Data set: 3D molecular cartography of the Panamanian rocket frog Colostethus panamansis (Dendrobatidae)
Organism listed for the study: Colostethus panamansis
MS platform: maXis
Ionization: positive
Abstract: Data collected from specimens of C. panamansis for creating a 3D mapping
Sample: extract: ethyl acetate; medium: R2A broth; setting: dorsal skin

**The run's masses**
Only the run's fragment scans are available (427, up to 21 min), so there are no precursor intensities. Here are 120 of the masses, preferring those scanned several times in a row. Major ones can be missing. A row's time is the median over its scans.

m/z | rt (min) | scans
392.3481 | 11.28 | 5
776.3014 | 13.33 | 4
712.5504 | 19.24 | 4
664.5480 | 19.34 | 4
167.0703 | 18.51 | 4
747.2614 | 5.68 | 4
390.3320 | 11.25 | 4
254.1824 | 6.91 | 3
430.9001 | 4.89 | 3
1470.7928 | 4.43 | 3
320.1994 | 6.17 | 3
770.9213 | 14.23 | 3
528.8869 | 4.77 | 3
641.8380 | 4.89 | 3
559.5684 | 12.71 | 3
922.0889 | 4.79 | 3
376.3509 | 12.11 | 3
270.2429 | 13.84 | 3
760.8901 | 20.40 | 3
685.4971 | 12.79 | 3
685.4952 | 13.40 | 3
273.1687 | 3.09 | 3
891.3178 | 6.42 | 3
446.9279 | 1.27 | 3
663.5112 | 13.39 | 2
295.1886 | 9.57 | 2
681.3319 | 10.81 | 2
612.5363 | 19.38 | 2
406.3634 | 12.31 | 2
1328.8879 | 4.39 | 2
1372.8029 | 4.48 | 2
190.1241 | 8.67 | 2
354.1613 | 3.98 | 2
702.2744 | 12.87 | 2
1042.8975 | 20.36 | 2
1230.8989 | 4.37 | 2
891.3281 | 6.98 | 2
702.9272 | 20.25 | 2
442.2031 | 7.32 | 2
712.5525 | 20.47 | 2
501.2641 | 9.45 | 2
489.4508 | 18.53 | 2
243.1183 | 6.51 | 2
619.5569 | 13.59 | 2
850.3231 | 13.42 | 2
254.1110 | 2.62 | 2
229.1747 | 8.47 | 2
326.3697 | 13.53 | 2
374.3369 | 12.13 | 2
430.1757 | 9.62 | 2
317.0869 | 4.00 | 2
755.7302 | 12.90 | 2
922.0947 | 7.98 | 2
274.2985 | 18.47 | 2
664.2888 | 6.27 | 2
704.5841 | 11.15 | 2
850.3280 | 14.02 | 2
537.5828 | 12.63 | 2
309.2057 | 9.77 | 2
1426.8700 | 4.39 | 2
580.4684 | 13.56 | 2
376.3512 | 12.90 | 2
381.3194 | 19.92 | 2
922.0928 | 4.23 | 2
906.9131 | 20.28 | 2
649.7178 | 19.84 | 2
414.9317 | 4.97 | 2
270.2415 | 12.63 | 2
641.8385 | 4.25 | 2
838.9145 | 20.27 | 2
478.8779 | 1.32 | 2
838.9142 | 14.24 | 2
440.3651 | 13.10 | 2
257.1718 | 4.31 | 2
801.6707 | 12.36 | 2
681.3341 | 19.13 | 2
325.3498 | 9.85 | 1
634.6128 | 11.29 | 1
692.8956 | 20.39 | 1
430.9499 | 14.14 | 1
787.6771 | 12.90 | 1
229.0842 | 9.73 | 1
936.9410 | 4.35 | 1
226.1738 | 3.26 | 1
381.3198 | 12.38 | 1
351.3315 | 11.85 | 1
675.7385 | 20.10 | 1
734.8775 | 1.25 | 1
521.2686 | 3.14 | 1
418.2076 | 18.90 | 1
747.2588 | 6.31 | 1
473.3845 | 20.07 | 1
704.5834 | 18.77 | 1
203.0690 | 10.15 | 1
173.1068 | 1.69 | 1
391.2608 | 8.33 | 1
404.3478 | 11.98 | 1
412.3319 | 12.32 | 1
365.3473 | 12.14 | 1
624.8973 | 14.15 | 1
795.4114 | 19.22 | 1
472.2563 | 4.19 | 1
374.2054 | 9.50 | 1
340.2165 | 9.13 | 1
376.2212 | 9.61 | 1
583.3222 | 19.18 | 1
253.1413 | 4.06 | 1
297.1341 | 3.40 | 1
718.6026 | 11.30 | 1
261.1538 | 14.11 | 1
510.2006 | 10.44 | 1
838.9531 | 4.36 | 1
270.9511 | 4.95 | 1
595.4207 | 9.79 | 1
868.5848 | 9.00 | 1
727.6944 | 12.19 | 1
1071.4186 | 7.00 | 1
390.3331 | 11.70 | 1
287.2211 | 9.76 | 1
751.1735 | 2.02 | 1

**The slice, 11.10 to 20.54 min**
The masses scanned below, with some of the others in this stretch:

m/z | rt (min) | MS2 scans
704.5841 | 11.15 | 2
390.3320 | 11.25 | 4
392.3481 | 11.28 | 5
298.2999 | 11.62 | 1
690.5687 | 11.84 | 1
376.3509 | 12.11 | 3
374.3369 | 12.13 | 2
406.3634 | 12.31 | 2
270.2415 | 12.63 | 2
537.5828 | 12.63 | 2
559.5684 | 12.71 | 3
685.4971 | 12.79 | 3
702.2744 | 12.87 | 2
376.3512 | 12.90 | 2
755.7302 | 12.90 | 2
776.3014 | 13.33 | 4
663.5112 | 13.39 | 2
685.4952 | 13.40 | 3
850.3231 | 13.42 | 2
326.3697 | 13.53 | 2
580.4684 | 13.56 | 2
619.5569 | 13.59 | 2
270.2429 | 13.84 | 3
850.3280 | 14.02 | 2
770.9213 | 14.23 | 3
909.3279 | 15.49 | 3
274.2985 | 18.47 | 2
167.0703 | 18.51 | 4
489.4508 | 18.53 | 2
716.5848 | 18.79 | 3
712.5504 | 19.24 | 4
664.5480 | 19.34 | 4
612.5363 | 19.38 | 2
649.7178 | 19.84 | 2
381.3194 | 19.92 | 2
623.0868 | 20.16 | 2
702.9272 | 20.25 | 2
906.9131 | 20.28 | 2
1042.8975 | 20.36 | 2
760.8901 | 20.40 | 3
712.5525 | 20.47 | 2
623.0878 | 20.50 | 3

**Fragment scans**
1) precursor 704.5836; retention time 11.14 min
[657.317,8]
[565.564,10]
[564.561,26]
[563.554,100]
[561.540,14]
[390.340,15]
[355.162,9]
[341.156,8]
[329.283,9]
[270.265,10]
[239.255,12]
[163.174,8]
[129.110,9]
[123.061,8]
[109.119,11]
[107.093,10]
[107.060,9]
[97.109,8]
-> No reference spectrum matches. No confident formula.

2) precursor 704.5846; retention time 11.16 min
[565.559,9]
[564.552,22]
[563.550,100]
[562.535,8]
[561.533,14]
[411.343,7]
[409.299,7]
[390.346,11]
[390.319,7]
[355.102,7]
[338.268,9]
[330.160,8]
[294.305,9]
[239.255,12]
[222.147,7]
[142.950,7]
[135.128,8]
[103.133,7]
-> Best ion formula, uncertain: C43H78NO6+.
Peak assignments: 565.559: C37H73O3+; 563.550: C41H71+; 562.535: C40H68N+; 411.343: C25H47O4+; 409.299: C24H41O5+; 390.319: C21H44NO5+; 338.268: C20H36NO3+

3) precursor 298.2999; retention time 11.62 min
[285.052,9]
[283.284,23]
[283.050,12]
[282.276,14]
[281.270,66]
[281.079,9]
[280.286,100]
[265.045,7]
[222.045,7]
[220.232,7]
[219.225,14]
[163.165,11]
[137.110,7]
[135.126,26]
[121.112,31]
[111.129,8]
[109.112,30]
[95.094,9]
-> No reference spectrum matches. No confident formula.

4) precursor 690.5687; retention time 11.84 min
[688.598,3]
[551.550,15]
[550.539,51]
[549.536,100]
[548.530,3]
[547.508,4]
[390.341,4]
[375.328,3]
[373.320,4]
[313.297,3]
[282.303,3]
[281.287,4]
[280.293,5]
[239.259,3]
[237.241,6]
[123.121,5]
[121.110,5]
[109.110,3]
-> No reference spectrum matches. Formula candidates: C42H76NO6+ 0.47.

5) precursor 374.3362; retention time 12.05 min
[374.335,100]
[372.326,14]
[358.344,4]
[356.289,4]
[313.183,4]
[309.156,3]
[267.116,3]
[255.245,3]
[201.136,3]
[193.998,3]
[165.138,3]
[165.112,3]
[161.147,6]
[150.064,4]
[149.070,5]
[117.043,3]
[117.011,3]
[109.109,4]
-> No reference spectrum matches. No confident formula.

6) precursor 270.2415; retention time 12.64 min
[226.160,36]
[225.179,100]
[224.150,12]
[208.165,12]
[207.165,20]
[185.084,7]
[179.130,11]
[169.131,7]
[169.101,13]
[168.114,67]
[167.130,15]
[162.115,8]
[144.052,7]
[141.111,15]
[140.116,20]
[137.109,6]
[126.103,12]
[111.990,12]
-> Best ion formula, uncertain: C16H32NO2+. A better scan would help confirm this. Much of the strong signal is not assigned to this ion.

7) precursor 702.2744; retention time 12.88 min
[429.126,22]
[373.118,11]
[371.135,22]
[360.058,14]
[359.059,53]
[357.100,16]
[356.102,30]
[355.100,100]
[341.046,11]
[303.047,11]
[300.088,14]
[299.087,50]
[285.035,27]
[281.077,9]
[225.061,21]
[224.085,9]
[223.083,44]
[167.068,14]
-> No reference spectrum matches. Formula candidates: C35H44NO14+ 0.11.

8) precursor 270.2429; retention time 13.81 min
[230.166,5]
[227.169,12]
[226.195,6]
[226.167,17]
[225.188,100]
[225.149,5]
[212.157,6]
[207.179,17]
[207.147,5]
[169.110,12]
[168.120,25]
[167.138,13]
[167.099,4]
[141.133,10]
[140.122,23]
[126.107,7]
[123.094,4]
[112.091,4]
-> Best ion formula, uncertain: C16H32NO2+. Much of the strong signal is not assigned to this ion.

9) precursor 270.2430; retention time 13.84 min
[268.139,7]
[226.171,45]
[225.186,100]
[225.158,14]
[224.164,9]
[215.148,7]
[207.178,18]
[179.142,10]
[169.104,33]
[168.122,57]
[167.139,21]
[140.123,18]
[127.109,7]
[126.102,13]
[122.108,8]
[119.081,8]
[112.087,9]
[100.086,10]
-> Best ion formula, uncertain: C16H32NO2+. Much of the strong signal is not assigned to this ion.

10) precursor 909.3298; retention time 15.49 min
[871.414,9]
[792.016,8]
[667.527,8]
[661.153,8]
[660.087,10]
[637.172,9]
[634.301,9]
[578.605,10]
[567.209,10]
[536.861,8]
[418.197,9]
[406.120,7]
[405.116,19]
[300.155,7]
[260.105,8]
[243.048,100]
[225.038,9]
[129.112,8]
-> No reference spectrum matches. No confident formula. Fragments with one fitting formula: 129.112 C5H13N4+.

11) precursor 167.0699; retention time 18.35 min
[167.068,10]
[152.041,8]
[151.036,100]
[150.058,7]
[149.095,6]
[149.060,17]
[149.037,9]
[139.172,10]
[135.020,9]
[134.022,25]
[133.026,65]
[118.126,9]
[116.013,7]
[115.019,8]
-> Best ion formula, uncertain: C9H11O3+. Much of the strong signal is not assigned to this ion.

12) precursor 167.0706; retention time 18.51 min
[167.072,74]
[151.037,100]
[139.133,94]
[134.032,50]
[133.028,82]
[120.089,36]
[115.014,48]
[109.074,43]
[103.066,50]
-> Composition C9H11O3+; not identified further. Much of the strong signal is not assigned to this ion.

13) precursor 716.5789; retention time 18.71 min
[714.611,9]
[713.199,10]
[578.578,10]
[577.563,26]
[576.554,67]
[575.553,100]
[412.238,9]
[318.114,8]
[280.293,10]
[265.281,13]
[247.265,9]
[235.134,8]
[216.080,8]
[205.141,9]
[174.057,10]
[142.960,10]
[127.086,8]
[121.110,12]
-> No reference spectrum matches. No confident formula.

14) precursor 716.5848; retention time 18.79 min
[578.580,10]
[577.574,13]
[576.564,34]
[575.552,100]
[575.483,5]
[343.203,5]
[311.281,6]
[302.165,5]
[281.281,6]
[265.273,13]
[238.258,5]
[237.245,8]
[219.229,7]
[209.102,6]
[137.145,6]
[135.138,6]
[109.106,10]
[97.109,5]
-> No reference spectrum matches. Formula candidates: C44H78NO6+ 0.35.

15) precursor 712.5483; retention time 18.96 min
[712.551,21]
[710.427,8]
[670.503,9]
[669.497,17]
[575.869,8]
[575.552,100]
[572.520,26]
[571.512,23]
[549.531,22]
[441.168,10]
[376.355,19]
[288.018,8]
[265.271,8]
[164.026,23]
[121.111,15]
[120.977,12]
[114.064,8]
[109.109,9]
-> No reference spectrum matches. Formula candidates: C44H74NO6+ 0.18.

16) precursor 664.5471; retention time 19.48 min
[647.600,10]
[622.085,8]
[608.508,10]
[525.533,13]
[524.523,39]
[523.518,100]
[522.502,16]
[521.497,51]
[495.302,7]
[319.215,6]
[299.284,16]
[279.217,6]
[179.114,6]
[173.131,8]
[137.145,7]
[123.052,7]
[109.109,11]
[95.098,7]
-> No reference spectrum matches. Formula candidates: C40H74NO6+ 0.17; C35H74N3O8+ 0.11.

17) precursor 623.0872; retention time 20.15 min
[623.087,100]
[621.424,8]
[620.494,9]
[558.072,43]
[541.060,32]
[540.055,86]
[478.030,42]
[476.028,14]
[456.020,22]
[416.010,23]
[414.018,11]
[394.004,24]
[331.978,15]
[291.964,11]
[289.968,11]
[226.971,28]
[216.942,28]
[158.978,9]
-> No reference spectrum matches. Formula candidates: C18H29N2O18P2+ 0.10.

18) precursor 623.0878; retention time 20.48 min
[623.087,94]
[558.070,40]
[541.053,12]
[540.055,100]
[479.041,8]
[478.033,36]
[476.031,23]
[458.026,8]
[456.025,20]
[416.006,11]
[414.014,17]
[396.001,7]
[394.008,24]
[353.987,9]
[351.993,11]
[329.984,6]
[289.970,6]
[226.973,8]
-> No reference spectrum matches. Formula candidates: C18H29N2O18P2+ 0.11.

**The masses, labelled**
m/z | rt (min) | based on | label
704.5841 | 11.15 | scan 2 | tentatively C43H78NO6+
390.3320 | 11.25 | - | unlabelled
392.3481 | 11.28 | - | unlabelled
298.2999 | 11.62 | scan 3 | unlabelled
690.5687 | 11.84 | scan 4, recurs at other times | unlabelled (perhaps background, or a peak's tail)
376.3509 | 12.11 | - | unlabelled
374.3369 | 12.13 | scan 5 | unlabelled
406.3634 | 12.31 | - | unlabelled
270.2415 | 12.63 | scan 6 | tentatively C16H32NO2+ (the spectrum may be mixed)
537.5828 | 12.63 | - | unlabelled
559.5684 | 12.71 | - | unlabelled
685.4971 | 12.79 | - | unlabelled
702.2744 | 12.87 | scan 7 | unlabelled
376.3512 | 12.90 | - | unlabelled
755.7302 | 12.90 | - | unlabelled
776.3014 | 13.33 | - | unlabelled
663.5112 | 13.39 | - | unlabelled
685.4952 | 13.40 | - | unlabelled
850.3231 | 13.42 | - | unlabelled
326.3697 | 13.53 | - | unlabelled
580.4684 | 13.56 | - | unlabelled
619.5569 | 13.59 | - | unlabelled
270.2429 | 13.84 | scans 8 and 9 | tentatively C16H32NO2+ (the spectrum may be mixed)
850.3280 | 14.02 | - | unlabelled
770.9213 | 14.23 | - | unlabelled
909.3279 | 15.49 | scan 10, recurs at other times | unlabelled (perhaps background, or a peak's tail)
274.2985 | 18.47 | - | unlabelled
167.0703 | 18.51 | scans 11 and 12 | tentatively C9H11O3+ (the spectrum may be mixed)
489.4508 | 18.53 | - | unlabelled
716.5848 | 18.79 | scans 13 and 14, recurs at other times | unlabelled (perhaps background, or a peak's tail)
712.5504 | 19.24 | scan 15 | unlabelled
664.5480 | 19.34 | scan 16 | unlabelled
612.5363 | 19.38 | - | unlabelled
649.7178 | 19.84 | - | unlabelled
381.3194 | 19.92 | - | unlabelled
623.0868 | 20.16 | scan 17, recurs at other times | unlabelled (perhaps background, or a peak's tail)
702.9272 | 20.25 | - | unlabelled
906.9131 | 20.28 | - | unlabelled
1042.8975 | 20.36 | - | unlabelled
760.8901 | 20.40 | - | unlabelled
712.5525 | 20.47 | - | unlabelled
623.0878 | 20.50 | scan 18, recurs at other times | unlabelled (perhaps background, or a peak's tail)